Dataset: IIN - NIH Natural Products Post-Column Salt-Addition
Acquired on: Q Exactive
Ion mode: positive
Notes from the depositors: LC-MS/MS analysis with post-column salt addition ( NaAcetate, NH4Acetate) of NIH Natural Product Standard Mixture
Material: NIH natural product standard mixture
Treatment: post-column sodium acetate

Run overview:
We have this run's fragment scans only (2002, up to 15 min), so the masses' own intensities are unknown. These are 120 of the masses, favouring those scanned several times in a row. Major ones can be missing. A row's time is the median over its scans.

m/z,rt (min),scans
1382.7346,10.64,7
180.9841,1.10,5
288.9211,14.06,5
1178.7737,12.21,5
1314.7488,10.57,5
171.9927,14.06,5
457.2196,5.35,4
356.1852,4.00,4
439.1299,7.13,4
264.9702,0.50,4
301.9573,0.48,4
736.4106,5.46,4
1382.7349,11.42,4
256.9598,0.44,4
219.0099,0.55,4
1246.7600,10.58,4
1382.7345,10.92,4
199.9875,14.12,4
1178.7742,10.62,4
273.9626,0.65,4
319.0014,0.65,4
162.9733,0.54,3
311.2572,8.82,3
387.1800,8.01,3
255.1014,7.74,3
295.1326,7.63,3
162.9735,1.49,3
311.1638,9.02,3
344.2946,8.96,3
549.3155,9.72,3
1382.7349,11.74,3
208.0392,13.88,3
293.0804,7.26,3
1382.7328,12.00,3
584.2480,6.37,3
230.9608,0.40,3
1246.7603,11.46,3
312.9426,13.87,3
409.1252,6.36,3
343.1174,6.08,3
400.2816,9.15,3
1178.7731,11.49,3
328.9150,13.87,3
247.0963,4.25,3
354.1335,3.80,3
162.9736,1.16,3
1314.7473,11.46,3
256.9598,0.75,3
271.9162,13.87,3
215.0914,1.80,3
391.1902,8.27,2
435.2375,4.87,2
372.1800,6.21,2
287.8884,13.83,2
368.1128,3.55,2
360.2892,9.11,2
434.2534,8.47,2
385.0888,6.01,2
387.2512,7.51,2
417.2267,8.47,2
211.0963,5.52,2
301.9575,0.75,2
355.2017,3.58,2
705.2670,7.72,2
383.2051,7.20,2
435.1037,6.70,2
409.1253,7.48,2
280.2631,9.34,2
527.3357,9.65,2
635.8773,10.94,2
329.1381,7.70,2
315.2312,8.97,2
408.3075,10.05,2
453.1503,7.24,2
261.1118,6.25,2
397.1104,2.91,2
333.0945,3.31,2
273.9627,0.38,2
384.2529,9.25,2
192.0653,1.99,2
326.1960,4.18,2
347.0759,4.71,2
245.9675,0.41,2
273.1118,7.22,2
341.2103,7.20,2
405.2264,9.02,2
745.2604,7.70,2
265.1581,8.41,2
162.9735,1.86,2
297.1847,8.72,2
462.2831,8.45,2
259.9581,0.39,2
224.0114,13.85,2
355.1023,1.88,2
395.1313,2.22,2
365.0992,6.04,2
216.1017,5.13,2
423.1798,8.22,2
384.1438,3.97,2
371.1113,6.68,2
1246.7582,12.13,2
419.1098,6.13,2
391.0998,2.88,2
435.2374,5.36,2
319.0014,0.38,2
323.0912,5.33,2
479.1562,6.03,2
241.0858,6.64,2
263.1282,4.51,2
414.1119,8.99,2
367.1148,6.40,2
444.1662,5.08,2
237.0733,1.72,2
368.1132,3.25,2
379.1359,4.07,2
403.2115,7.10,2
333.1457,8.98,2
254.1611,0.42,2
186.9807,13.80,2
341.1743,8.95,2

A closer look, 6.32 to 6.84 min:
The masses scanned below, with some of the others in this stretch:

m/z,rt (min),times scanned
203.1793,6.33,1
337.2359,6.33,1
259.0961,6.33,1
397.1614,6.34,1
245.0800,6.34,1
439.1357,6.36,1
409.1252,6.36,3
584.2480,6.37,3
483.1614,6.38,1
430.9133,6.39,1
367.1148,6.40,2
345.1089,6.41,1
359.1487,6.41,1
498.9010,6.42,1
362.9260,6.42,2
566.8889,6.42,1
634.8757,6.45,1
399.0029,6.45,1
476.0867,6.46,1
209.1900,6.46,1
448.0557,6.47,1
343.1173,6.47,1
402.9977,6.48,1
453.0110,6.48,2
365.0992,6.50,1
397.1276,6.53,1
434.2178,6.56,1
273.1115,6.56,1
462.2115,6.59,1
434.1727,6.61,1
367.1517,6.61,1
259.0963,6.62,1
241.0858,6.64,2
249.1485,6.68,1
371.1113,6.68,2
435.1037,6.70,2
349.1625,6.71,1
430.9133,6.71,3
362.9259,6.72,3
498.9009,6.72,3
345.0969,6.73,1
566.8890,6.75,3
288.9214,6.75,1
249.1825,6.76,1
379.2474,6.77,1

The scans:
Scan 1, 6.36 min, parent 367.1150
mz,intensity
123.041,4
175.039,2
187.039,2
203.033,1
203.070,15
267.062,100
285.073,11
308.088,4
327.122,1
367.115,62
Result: C19H20NaO6+; most likely C19H20O6 as [M+Na]+. No structure assigned.
Ranked candidates for C19H20O6 [M+Na]+: Lasepitin, CC=C(C)C(=O)OC1c2c(ccc3ccc(=O)oc23)OC(C)(C)C1O: 0.23; Isolaserpitin, CC=C(C)C(=O)OC1C(O)c2c(ccc3ccc(=O)oc23)OC1(C)C: 0.05; other: 0.72
Fragment ions: 123.041: C5H8NaO2+; 203.070: C12H11O3+; 267.062: C14H12NaO4+; 285.073: C14H14NaO5+; 367.115: C19H20NaO6+ precursor

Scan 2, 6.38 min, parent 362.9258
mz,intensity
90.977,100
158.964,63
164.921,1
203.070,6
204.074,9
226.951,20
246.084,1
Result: Likely salt cluster ion.

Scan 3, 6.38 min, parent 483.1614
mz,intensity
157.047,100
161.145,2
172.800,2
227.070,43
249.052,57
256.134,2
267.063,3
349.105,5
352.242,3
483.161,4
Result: C24H28NaO9+; most likely C24H28O9 as [M+Na]+. No structure assigned. Class: Coumarins and derivatives.
Fragment ions: 157.047: C5H10NaO4+; 227.070: C14H11O3+; 249.052: C14H10NaO3+; 349.105: C19H18NaO5+; 483.161: C24H28NaO9+ precursor

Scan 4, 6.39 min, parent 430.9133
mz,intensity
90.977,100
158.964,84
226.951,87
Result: Likely salt cluster ion.

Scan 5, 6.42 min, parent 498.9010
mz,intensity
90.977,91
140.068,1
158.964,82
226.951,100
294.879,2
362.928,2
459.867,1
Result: Likely salt cluster ion.

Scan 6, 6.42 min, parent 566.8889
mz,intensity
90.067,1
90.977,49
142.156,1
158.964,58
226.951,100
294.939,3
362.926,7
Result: Likely salt cluster ion.

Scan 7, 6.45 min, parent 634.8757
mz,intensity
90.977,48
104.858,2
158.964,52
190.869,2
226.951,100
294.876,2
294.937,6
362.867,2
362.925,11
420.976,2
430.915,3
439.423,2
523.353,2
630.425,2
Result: Likely salt cluster ion.

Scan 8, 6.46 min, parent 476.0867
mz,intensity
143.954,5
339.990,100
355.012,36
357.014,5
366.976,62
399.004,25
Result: C20H24Cl2NO8+; most likely C20H20Cl2O8 as [M+NH4]+. No structure assigned.
Ranked candidates for C20H20Cl2O8 [M+NH4]+: CCCOC(=O)c1c(O)c(Cl)c(C)c(Cl)c1Oc1c(OC)cc(O)cc1C(=O)OC (in silico): 0.18; other: 0.82
Fragment ions: 339.990: C15H10Cl2O5+•; 355.012: C16H13Cl2O5+; 357.014: C12H15Cl2O8+; 399.004: C17H13Cl2O7+

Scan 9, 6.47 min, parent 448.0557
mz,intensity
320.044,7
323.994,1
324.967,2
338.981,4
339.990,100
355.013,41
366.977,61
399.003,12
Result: C18H20Cl2NO8+; most likely C18H16Cl2O8 as [M+NH4]+. No structure assigned.
Ranked candidates for C18H16Cl2O8 [M+NH4]+: methyl dichloroasterrate, COC(=O)c1cc(O)cc(OC)c1Oc1c(Cl)c(C)c(Cl)c(O)c1C(=O)OC: 0.10; other: 0.90
Fragment ions: 320.044: C13H16Cl2NO4+; 339.990: C15H10Cl2O5+•; 355.013: C16H13Cl2O5+; 366.977: C16H9Cl2O6+; 399.003: C17H13Cl2O7+

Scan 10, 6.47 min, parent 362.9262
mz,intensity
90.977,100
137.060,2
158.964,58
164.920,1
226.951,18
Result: Likely salt cluster ion.

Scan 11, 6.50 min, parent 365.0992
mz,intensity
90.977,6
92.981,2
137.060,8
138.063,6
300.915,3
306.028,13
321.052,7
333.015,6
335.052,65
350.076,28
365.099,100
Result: C19H18NaO6+; most likely C19H18O6 as [M+Na]+. No structure assigned.
Ranked candidates for C19H18O6 [M+Na]+: Scutellarein tetramethyl ether, COc1ccc(-c2cc(=O)c3c(OC)c(OC)c(OC)cc3o2)cc1: 0.19; COc1cc(O)c2c(=O)c(OC)c(-c3ccc(C)c(OC)c3)oc2c1: 0.04; 6-Demethoxytangeretin, COc1ccc(-c2cc(=O)c3c(OC)cc(OC)c(OC)c3o2)cc1: 0.04; other: 0.73
Fragment ions: 137.060: C8H9O2+; 335.052: C17H12NaO6+; 350.076: C18H15NaO6+•; 365.099: C19H18NaO6+ precursor

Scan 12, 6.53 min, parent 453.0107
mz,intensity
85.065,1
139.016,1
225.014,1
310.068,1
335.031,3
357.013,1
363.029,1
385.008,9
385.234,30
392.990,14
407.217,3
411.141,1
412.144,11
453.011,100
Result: Appears at about the same time as scan 9, and the two masses fit one molecule, C18H16Cl2O8, as [M+NH4]+ there and [M+Na]+ here. So this ion is probably C18H16Cl2NaO8+.

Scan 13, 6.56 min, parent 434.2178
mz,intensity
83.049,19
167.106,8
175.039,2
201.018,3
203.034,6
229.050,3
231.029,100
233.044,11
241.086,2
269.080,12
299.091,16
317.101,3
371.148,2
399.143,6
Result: C23H32NO7+; most likely C23H28O7 as [M+NH4]+. No structure assigned.
Ranked candidates for C23H28O7 [M+NH4]+: CCOC(C)(C)C(COc1c2occc2cc2ccc(=O)oc12)OC(=O)CC(C)C (in silico): 0.16; other: 0.84
Fragment ions: 83.049: C5H7O+; 167.106: C10H15O2+; 203.034: C11H7O4+; 231.029: C12H7O5+; 233.044: C12H9O5+

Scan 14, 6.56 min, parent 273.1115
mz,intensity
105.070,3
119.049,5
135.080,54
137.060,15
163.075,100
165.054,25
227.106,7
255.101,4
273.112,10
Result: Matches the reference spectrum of Angolensin (r). Formula C16H16O4, ion [M+H]+, structure COc1ccc(C(C)C(=O)c2ccc(O)cc2O)cc1.
Fragment ions: 119.049: C8H7O+; 135.080: C9H11O+; 137.060: C8H9O2+; 163.075: C10H11O2+; 165.054: C9H9O3+; 227.106: C15H15O2+; 255.101: C16H15O3+; 273.112: C16H17O4+ precursor

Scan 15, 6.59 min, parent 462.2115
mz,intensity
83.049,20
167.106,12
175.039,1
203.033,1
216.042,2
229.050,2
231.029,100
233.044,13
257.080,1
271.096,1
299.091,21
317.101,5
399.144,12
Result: C24H32NO8+; most likely C24H28O8 as [M+NH4]+. No structure assigned.
Ranked candidates for C24H28O8 [M+NH4]+: CC=C(C)C(=O)OC(COc1c2occc2c(OC)c2ccc(=O)oc12)C(C)(C)OCC (in silico): 0.20; other: 0.80
Fragment ions: 83.049: C5H7O+; 167.106: C10H15O2+; 231.029: C12H7O5+; 233.044: C12H9O5+; 299.091: C17H15O5+; 317.101: C17H17O6+; 399.144: C22H23O7+

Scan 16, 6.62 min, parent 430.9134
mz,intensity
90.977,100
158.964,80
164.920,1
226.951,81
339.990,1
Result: Likely salt cluster ion.

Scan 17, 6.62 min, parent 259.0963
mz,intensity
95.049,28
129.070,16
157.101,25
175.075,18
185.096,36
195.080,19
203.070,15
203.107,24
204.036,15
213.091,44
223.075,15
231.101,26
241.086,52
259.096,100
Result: Composition C15H15O4+; not identified further.
Fragment ions: 95.049: C6H7O+; 129.070: C10H9+; 157.101: C12H13+; 175.075: C11H11O2+; 185.096: C13H13O+; 195.080: C14H11O+; 203.070: C12H11O3+; 213.091: C14H13O2+; 223.075: C15H11O2+; 231.101: C14H15O3+; 241.086: C15H13O3+; 259.096: C15H15O4+ precursor

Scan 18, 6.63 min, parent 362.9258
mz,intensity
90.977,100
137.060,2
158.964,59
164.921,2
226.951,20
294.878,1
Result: Likely salt cluster ion.

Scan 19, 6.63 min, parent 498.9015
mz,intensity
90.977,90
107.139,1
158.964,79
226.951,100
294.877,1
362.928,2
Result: Likely salt cluster ion.

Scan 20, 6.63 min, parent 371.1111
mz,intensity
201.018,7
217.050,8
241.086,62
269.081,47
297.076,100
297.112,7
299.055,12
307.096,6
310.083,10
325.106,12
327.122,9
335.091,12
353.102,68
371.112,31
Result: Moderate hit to 1-[(Z)-but-2-en-2-yl]-3,9-dihydroxy-4,7-dimethyl-6-oxobenzo[b][1,4]benzodioxepine-2-carboxylic acid, c1c(O)cc2c(c1C)C(=O)Oc1c(C)c(O)c(C(=O)O)c(C(C)=CC)c1O2; C20H18O7 as [M+H]+. The formula is firmer than the structure.
Fragment ions: 217.050: C12H9O4+; 241.086: C15H13O3+; 269.081: C16H13O4+; 297.076: C17H13O5+; 299.055: C16H11O6+; 325.106: C19H17O5+; 335.091: C20H15O5+; 353.102: C20H17O6+; 371.112: C20H19O7+ precursor

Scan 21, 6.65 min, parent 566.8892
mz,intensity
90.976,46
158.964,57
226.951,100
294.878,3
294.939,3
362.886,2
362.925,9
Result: Likely salt cluster ion.

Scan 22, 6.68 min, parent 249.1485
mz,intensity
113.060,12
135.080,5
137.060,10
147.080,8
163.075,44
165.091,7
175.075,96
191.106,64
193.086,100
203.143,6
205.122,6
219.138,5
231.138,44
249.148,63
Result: Composition C15H21O3+; not identified further.
Fragment ions: 113.060: C6H9O2+; 135.080: C9H11O+; 137.060: C8H9O2+; 147.080: C10H11O+; 163.075: C10H11O2+; 165.091: C10H13O2+; 175.075: C11H11O2+; 191.106: C12H15O2+; 193.086: C11H13O3+; 203.143: C14H19O+; 205.122: C13H17O2+; 219.138: C14H19O2+; 231.138: C15H19O2+; 249.148: C15H21O3+ precursor

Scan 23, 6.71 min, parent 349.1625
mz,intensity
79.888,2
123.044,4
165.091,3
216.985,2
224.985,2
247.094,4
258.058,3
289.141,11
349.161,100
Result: C17H26NaO6+; most likely C17H26O6 as [M+Na]+. No structure assigned.
Ranked candidates for C17H26O6 [M+Na]+: CC(=O)OC1C=C(CO)C(=O)C(OC(=O)CC(C)C)C1C(C)C: 0.22; CCC(C)C(=O)OC1C=C(CO)C(=O)C(OC(C)=O)C1C(C)C: 0.16; CCC(C)C(=O)OC1C(=O)C(CO)=CC(OC(C)=O)C1C(C)C: 0.09; other: 0.53
Fragment ions: 123.044: C7H7O2+; 165.091: C10H13O2+; 247.094: C12H16NaO4+; 289.141: C15H22NaO4+; 349.161: C17H26NaO6+ precursor

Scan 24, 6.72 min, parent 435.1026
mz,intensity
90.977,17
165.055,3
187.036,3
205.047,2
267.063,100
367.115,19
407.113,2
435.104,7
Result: Candidate ion formulas, none certain: C15H25NaO11P+, score 0.71. Top candidate: [M+Na]+ of C15H25O11P. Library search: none.

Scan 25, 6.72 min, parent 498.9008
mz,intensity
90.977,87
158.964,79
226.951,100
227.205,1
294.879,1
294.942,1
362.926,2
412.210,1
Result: Likely salt cluster ion.

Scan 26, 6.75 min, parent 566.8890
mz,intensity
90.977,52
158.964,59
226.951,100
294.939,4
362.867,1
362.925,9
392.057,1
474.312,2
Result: Likely salt cluster ion.

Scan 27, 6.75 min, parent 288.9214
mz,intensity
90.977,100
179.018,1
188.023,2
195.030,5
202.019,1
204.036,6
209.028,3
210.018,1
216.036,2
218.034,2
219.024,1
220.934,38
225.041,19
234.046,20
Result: Likely inorganic or metal-containing ion.

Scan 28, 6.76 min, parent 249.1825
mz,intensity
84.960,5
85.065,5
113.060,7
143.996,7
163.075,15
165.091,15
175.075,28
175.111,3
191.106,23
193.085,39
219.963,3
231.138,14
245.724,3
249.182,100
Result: No confident formula. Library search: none.

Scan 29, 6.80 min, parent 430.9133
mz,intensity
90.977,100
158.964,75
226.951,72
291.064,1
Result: Likely salt cluster ion.

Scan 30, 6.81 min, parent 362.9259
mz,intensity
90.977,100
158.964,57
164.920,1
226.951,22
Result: Likely salt cluster ion.

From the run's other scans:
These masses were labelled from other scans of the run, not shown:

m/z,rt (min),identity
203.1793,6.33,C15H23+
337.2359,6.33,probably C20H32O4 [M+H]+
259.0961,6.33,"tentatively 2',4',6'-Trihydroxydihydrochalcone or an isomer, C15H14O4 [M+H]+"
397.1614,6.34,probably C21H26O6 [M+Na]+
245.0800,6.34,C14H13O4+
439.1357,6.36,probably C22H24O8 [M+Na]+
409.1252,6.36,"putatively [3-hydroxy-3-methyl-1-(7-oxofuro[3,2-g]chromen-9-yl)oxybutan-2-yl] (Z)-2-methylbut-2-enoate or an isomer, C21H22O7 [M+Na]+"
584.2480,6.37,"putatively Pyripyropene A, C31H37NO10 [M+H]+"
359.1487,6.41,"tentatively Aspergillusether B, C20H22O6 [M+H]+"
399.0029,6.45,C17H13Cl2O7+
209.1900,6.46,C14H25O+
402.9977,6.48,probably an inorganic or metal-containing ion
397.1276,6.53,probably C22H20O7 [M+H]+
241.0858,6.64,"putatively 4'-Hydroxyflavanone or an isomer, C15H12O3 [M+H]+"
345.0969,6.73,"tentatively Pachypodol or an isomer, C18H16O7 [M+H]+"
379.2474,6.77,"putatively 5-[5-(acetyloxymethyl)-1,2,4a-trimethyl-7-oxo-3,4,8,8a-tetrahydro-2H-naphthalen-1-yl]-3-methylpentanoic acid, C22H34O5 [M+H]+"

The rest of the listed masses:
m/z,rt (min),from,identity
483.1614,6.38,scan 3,probably C24H28O9 [M+Na]+
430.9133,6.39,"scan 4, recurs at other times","probably a salt cluster ion (perhaps background, or a peak's tail)"
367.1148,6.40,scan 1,probably C19H20O6 [M+Na]+
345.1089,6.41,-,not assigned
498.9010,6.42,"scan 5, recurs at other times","probably a salt cluster ion (perhaps background, or a peak's tail)"
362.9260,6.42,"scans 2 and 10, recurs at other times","probably a salt cluster ion (perhaps background, or a peak's tail)"
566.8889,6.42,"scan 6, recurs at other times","probably a salt cluster ion (perhaps background, or a peak's tail)"
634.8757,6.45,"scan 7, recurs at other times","probably a salt cluster ion (perhaps background, or a peak's tail)"
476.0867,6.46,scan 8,probably C20H20Cl2O8 [M+NH4]+
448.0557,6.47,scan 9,probably C18H16Cl2O8 [M+NH4]+
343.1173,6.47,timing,probably [M+H]+ of the molecule that gives 365.0992 (C19H18O6)
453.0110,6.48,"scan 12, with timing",probably [M+Na]+ of the molecule that gives 448.0557 (C18H16Cl2O8)
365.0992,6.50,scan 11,probably C19H18O6 [M+Na]+
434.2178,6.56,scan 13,probably C23H28O7 [M+NH4]+
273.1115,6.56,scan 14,"putatively Angolensin (r), C16H16O4 [M+H]+"
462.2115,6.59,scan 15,probably C24H28O8 [M+NH4]+
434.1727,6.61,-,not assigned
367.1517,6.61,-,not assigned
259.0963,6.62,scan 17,C15H15O4+
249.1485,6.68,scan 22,C15H21O3+
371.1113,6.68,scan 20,"tentatively 1-[(Z)-but-2-en-2-yl]-3,9-dihydroxy-4,7-dimethyl-6-oxobenzo[b][1,4]benzodioxepine-2-carboxylic acid or an isomer, C20H18O7 [M+H]+"
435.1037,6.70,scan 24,not assigned
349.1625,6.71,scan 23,probably C17H26O6 [M+Na]+
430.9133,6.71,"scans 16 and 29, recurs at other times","probably a salt cluster ion (perhaps background, or a peak's tail)"
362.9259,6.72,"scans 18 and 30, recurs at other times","probably a salt cluster ion (perhaps background, or a peak's tail)"
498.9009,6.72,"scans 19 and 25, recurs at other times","probably a salt cluster ion (perhaps background, or a peak's tail)"
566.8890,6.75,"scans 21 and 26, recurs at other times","probably a salt cluster ion (perhaps background, or a peak's tail)"
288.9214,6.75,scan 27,probably an inorganic or metal-containing ion
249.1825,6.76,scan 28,not assigned

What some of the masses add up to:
- At 6.47 min, 2 masses probably come from one molecule, C18H16Cl2O8: 448.0557 [M+NH4]+ and 453.0110 [M+Na]+.
- At 6.50 min, 2 masses probably come from one molecule, C19H18O6: 365.0992 [M+Na]+ and 343.1173 [M+H]+.